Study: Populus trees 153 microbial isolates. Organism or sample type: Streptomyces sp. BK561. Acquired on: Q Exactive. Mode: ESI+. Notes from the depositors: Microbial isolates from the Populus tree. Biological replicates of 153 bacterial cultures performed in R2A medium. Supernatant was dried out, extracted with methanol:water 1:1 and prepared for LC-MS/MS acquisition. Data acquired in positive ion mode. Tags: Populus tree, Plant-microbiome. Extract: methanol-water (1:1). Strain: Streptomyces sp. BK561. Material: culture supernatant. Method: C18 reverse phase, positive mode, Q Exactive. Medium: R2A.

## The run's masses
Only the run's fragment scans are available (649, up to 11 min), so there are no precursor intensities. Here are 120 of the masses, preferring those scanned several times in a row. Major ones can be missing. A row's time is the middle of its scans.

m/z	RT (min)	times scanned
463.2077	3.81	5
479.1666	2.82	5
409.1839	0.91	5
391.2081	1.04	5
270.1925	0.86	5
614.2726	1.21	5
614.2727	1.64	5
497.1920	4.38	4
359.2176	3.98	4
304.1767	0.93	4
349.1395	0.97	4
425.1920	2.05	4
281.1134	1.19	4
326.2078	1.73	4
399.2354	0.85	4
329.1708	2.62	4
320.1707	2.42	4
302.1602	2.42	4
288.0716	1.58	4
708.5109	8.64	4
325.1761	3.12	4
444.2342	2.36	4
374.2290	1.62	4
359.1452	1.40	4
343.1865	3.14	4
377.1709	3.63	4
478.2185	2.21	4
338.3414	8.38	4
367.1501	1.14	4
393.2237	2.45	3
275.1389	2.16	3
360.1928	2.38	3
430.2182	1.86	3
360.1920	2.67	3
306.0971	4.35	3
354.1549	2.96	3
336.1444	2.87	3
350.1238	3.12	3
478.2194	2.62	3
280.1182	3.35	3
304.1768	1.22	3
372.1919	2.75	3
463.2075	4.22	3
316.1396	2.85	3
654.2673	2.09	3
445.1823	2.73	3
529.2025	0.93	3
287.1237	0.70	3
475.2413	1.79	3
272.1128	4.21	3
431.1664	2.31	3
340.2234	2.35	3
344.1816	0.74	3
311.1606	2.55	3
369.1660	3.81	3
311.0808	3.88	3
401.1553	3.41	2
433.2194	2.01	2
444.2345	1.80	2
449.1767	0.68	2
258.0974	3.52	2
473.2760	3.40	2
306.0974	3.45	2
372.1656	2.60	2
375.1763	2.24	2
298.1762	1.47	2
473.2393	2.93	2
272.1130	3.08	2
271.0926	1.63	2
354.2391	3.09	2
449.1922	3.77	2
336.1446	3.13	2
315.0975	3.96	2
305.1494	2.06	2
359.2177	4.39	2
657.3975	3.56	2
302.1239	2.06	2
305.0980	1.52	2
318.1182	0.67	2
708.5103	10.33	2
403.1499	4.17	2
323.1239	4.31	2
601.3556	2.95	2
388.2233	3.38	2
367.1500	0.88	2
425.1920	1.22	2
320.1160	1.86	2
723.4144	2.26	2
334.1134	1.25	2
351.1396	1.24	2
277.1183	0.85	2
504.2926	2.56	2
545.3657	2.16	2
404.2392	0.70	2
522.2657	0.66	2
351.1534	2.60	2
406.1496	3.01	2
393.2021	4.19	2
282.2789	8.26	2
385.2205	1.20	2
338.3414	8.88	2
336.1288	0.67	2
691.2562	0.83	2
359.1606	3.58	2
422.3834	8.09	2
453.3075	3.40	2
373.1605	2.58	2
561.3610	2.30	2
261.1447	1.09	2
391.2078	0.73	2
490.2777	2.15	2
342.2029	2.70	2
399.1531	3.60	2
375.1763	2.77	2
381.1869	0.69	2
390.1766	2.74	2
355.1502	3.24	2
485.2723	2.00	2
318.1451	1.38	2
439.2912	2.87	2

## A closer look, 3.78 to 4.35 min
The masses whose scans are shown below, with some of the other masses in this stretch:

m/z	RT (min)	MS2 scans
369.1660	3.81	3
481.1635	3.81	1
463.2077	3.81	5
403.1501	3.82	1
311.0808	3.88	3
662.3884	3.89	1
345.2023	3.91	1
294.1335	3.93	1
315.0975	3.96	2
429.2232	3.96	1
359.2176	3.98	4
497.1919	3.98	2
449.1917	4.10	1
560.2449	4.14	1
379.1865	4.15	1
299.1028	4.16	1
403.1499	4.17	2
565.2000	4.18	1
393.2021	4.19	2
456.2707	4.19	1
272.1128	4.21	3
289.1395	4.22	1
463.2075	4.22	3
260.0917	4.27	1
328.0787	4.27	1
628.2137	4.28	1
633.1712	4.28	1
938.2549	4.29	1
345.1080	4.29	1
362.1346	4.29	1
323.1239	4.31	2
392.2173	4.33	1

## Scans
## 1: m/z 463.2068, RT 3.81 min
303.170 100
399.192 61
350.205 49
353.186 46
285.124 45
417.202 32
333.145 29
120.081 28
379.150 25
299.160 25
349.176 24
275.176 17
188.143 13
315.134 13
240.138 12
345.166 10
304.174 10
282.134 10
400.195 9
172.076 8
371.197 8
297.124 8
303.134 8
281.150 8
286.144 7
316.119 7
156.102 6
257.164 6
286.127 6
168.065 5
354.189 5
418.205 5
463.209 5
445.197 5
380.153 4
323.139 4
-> Ion C23H31N2O8+, likely [M+H]+ of C23H30N2O8; structure open.
Peaks: 156.102: C8H14NO2+ | 168.065: C8H10NO3+ | 172.076: C11H10NO+ | 188.143: C13H18N+ | 240.138: C16H18NO+ | 257.164: C16H21N2O+ | 275.176: C16H23N2O2+ | 281.150: C14H21N2O4+ | 282.134: C14H20NO5+ | 285.124: C16H17N2O3+ | 286.144: C17H20NO3+ | 297.124: C17H17N2O3+ | 299.160: C14H23N2O5+ | 303.134: C16H19N2O4+ | 303.170: C17H23N2O3+ | 315.134: C17H19N2O4+ | 316.119: C17H18NO5+ | 333.145: C17H21N2O5+ | 345.166: C15H25N2O7+ | 349.176: C18H25N2O5+ | 353.186: C21H25N2O3+ | 371.197: C21H27N2O4+ loss of C2H4O4 | 379.150: C18H23N2O7+ loss of C5H8O | 399.192: C22H27N2O5+ loss of CH2O2 + H2O | 417.202: C22H29N2O6+ loss of CH2O2 | 445.197: C23H29N2O7+ loss of H2O | 463.209: C23H31N2O8+ (precursor)

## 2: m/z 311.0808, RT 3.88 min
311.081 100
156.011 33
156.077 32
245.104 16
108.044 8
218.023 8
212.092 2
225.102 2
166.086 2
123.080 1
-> [M+H]+ of Sulfadimethoxine (C12H14N4O4S); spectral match. COc1cc(NS(=O)(=O)c2ccc(N)cc2)nc(OC)n1.
Peaks: 108.044: C6H6NO+ | 156.011: C6H6NO2S+ | 156.077: C6H10N3O2+ | 218.023: C6H8N3O4S+ loss of C6H7N | 245.104: C12H13N4O2+ loss of H2O2S | 311.081: C12H15N4O4S+ (precursor)

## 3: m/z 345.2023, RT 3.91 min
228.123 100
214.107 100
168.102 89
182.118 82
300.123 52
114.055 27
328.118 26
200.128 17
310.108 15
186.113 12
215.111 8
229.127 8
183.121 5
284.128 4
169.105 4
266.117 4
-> Ion C16H29N2O6+, likely [M+H]+ of C16H28N2O6; structure open. Likely class: Carboxylic acids and derivatives.
Peaks: 114.055: C5H8NO2+ | 168.102: C9H14NO2+ | 182.118: C10H16NO2+ | 186.113: C9H16NO3+ | 200.128: C10H18NO3+ | 214.107: C10H16NO4+ | 228.123: C11H18NO4+

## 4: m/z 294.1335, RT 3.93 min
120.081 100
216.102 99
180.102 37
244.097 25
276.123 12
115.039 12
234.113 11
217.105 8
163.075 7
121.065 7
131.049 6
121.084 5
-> Ion C15H20NO5+, likely [M+H]+ of C15H19NO5; structure open.
Structure candidates for C15H19NO5 [M+H]+, most likely first: COC(=O)C(Cc1ccccc1)NC(=O)CC(C)C(=O)O, p=0.06 | COC(=O)C(Cc1ccccc1)NC(=O)CCCC(=O)O, p=0.05 | COC(=O)C(Cc1ccccc1)NC(=O)C(C)CC(=O)O, p=0.05 | not listed, p=0.84
Peaks: 115.039: C5H7O3+ | 121.065: C8H9O+ | 131.049: C9H7O+ | 163.075: C10H11O2+ | 180.102: C10H14NO2+ | 216.102: C13H14NO2+ loss of C2H6O3 | 234.113: C13H16NO3+ loss of C2H4O2 | 244.097: C14H14NO3+ | 276.123: C15H18NO4+ loss of H2O

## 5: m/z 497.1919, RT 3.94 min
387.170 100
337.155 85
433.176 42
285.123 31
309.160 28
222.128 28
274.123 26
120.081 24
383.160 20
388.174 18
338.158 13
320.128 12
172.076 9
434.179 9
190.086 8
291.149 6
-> Ion C26H29N2O8+, likely [M+H]+ of C26H28N2O8; structure open.
Peaks: 172.076: C11H10NO+ | 190.086: C11H12NO2+ | 222.128: C16H16N+ | 274.123: C19H16NO+ | 285.123: C16H17N2O3+ | 291.149: C19H19N2O+ | 309.160: C19H21N2O2+ | 320.128: C20H18NO3+ | 337.155: C20H21N2O3+ | 383.160: C21H23N2O5+ | 387.170: C24H23N2O3+ | 433.176: C25H25N2O5+ loss of CH2O2 + H2O

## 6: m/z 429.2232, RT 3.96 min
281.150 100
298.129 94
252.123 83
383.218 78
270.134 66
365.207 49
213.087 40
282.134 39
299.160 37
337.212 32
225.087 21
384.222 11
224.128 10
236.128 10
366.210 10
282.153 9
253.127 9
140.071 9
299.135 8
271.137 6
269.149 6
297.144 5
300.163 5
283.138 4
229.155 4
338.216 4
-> Ion C20H33N2O8+, likely [M+H]+ of C20H32N2O8; structure open.
Peaks: 140.071: C7H10NO2+ | 213.087: C9H13N2O4+ | 224.128: C12H18NO3+ | 225.087: C10H13N2O4+ | 229.155: C11H21N2O3+ | 236.128: C13H18NO3+ | 252.123: C13H18NO4+ | 269.149: C13H21N2O4+ | 270.134: C13H20NO5+ | 281.150: C14H21N2O4+ | 282.134: C14H20NO5+ | 297.144: C14H21N2O5+ | 298.129: C14H20NO6+ | 299.160: C14H23N2O5+ | 337.212: C18H29N2O4+ loss of C2H4O4 | 365.207: C19H29N2O5+ loss of CH2O2 + H2O | 383.218: C19H31N2O6+ loss of CH2O2

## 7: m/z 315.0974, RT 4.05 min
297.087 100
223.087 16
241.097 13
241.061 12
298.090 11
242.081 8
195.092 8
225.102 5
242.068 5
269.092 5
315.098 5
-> Ion C16H15N2O5+, likely [M+H]+ of C16H14N2O5; structure open.
Peaks: 195.092: C13H11N2+ | 223.087: C14H11N2O+ loss of C2H4O4 | 225.102: C14H13N2O+ loss of C2H2O4 | 241.061: C13H9N2O3+ loss of C3H6O2 | 241.097: C14H13N2O2+ loss of C2H2O3 | 242.081: C14H12NO3+ loss of C2H3NO2 | 269.092: C15H13N2O3+ loss of CH2O2 | 297.087: C16H13N2O4+ loss of H2O | 315.098: C16H15N2O5+ (precursor)

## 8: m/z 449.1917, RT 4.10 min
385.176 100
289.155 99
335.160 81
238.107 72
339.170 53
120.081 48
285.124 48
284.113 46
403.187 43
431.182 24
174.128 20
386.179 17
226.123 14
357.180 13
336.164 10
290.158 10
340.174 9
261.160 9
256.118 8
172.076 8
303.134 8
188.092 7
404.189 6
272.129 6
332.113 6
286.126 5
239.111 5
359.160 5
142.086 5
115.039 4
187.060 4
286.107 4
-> Ion C22H29N2O8+, likely [M+H]+ of C22H28N2O8; structure open.
Peaks: 115.039: C5H7O3+ | 142.086: C7H12NO2+ | 172.076: C11H10NO+ | 174.128: C12H16N+ | 187.060: C8H11O5+ | 188.092: C8H14NO4+ | 226.123: C15H16NO+ | 238.107: C12H16NO4+ | 256.118: C12H18NO5+ | 261.160: C15H21N2O2+ | 272.129: C16H18NO3+ | 284.113: C13H18NO6+ | 285.124: C16H17N2O3+ | 286.107: C16H16NO4+ | 289.155: C16H21N2O3+ | 303.134: C16H19N2O4+ | 332.113: C17H18NO6+ | 335.160: C17H23N2O5+ | 339.170: C20H23N2O3+ | 357.180: C20H25N2O4+ loss of C2H4O4 | 359.160: C19H23N2O5+ loss of C3H6O3 | 385.176: C21H25N2O5+ loss of CH2O2 + H2O | 403.187: C21H27N2O6+ loss of CH2O2 | 431.182: C22H27N2O7+ loss of H2O

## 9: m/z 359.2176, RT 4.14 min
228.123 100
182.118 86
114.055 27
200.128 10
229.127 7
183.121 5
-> Ion C17H31N2O6+, likely [M+H]+ of C17H30N2O6; structure open.
Peaks: 114.055: C5H8NO2+ | 182.118: C10H16NO2+ | 200.128: C10H18NO3+ | 228.123: C11H18NO4+

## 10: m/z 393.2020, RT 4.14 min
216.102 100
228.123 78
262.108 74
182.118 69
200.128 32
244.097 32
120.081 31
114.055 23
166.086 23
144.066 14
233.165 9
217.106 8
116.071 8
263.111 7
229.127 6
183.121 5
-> Ion C20H29N2O6+, likely [M+H]+ of C20H28N2O6; structure open. Likely class: Carboxylic acids and derivatives.
Peaks: 114.055: C5H8NO2+ | 116.071: C5H10NO2+ | 144.066: C6H10NO3+ | 166.086: C9H12NO2+ | 182.118: C10H16NO2+ | 200.128: C10H18NO3+ | 216.102: C13H14NO2+ | 228.123: C11H18NO4+ | 233.165: C14H21N2O+ | 244.097: C14H14NO3+ | 262.108: C14H16NO4+

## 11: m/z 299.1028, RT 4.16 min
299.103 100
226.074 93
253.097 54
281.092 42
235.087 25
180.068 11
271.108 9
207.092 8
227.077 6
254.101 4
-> Ion C16H15N2O4+, likely [M+H]+ of C16H14N2O4; structure open.
Structure candidates for C16H14N2O4 [M+H]+, most likely first: CC(Cc1nc(C(=O)O)cc2c1[nH]c1ccccc12)C(=O)O (in silico), p=0.15 | O=C(O)CCCc1nc(C(=O)O)cc2c1[nH]c1ccccc12 (in silico), p=0.03 | not listed, p=0.82
Peaks: 180.068: C12H8N2+• | 207.092: C14H11N2+ loss of C2H4O4 | 226.074: C13H10N2O2+• | 235.087: C15H11N2O+ loss of CH2O2 + H2O | 253.097: C15H13N2O2+ loss of CH2O2 | 271.108: C15H15N2O3+ loss of CO | 281.092: C16H13N2O3+ loss of H2O | 299.103: C16H15N2O4+ (precursor)

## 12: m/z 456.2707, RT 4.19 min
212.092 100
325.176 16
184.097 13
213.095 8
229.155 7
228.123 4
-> Ion C22H38N3O7+, likely [M+H]+ of C22H37N3O7; structure open.
Peaks: 184.097: C9H14NO3+ | 212.092: C10H14NO4+ | 228.123: C11H18NO4+ | 229.155: C11H21N2O3+ | 325.176: C16H25N2O5+

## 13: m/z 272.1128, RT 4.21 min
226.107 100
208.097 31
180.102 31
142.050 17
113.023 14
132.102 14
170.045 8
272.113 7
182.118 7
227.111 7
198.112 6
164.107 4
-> The ion is C12H18NO6+.
Peaks: 113.023: C5H5O3+ | 132.102: C6H14NO2+ | 142.050: C6H8NO3+ | 164.107: C10H14NO+ | 170.045: C7H8NO4+ | 180.102: C10H14NO2+ loss of C2H4O4 | 182.118: C10H16NO2+ loss of C2H2O4 | 198.112: C10H16NO3+ loss of C2H2O3 | 208.097: C11H14NO3+ loss of CH2O2 + H2O | 226.107: C11H16NO4+ loss of CH2O2 | 272.113: C12H18NO6+ (precursor)

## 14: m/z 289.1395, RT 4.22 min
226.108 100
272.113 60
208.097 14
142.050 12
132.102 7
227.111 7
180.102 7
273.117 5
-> The ion is C12H21N2O6+. Likely class: Carboxylic acids and derivatives.
Peaks: 132.102: C6H14NO2+ | 142.050: C6H8NO3+ | 180.102: C10H14NO2+ | 208.097: C11H14NO3+ | 226.108: C11H16NO4+ loss of CH5NO2 | 272.113: C12H18NO6+ loss of NH3

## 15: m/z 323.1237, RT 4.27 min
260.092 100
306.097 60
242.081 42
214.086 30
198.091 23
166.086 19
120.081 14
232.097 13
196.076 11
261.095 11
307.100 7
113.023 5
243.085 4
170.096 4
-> The ion is C15H19N2O6+.
Peaks: 113.023: C5H5O3+ | 166.086: C9H12NO2+ | 170.096: C12H12N+ | 196.076: C13H10NO+ | 198.091: C13H12NO+ | 214.086: C13H12NO2+ | 232.097: C13H14NO3+ loss of C2H5NO3 | 242.081: C14H12NO3+ | 260.092: C14H14NO4+ loss of CH5NO2 | 306.097: C15H16NO6+ loss of NH3

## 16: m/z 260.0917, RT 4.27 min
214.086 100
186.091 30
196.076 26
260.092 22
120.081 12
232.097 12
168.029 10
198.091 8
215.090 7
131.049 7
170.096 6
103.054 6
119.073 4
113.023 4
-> The ion is C14H14NO4+. Likely class: Carboxylic acids and derivatives.
Peaks: 103.054: C8H7+ | 113.023: C5H5O3+ | 131.049: C9H7O+ | 168.029: C7H6NO4+ loss of C7H8 | 170.096: C12H12N+ loss of C2H2O4 | 186.091: C12H12NO+ loss of C2H2O3 | 196.076: C13H10NO+ loss of CH2O2 + H2O | 198.091: C13H12NO+ loss of CH2O3 | 214.086: C13H12NO2+ loss of CH2O2 | 232.097: C13H14NO3+ loss of CO | 260.092: C14H14NO4+ (precursor)

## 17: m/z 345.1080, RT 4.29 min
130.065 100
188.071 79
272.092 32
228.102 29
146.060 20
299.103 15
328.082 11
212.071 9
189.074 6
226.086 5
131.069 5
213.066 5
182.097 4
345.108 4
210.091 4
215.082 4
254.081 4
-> Ion C17H17N2O6+, likely [M+H]+ of C17H16N2O6; structure open.
Peaks: 130.065: C9H8N+ | 146.060: C9H8NO+ | 182.097: C13H12N+ | 188.071: C11H10NO2+ | 210.091: C14H12NO+ | 212.071: C13H10NO2+ | 213.066: C12H9N2O2+ | 215.082: C12H11N2O2+ | 226.086: C14H12NO2+ | 228.102: C14H14NO2+ | 254.081: C15H12NO3+ loss of C2H5NO3 | 272.092: C15H14NO4+ loss of C2H3NO2 | 299.103: C16H15N2O4+ loss of CH2O2 | 328.082: C17H14NO6+ loss of NH3 | 345.108: C17H17N2O6+ (precursor)

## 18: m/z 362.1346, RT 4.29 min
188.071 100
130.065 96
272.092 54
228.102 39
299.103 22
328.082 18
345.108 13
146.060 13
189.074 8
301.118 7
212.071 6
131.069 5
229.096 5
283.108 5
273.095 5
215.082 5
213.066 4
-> Comes out with scan 17, and together they fit one molecule, C17H16N2O6, as [M+H]+ there and [M+NH4]+ here. The ion is then C17H20N3O6+.
Peaks: 130.065: C9H8N+ | 146.060: C9H8NO+ | 188.071: C11H10NO2+ | 212.071: C13H10NO2+ | 213.066: C12H9N2O2+ | 215.082: C12H11N2O2+ | 228.102: C14H14NO2+ | 229.096: C13H13N2O2+ | 272.092: C15H14NO4+ loss of C2H6N2O2 | 283.108: C16H15N2O3+ loss of CH5NO3 | 299.103: C16H15N2O4+ loss of CH5NO2 | 301.118: C16H17N2O4+ loss of CH3NO2 | 345.108: C17H17N2O6+ loss of NH3

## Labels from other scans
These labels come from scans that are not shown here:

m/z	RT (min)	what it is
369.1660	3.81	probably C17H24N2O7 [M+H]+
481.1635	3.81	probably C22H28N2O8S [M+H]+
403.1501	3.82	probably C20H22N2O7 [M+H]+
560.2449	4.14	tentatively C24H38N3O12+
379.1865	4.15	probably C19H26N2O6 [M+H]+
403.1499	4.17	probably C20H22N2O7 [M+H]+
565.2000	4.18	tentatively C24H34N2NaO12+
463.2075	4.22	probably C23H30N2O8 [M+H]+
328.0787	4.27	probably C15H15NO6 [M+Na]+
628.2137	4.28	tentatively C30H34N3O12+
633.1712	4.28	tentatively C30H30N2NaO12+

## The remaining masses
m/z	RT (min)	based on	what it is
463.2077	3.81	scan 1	probably C23H30N2O8 [M+H]+
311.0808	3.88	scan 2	putatively Sulfadimethoxine, C12H14N4O4S [M+H]+, often an added standard
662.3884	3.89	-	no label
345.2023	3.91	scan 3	probably C16H28N2O6 [M+H]+
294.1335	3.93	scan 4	probably C15H19NO5 [M+H]+
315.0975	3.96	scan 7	probably C16H14N2O5 [M+H]+
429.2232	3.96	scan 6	probably C20H32N2O8 [M+H]+
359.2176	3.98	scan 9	probably C17H30N2O6 [M+H]+
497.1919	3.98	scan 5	probably C26H28N2O8 [M+H]+
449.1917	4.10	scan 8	probably C22H28N2O8 [M+H]+
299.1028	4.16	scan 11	probably C16H14N2O4 [M+H]+
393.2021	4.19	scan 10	probably C20H28N2O6 [M+H]+
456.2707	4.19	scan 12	probably C22H37N3O7 [M+H]+
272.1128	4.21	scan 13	C12H18NO6+
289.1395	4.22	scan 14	C12H21N2O6+
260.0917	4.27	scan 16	C14H14NO4+
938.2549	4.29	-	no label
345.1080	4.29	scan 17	probably C17H16N2O6 [M+H]+
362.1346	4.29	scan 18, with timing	probably [M+NH4]+ of the molecule that gives 345.1080 (C17H16N2O6)
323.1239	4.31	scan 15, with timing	probably [M+NH4]+ of the molecule that gives 328.0787 (C15H15NO6)
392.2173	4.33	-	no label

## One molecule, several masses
- At 4.27 min, 2 masses probably come from one molecule, C15H15NO6: 328.0787 [M+Na]+ and 323.1239 [M+NH4]+.
- At 4.29 min, 2 masses probably come from one molecule, C17H16N2O6: 345.1080 [M+H]+ and 362.1346 [M+NH4]+.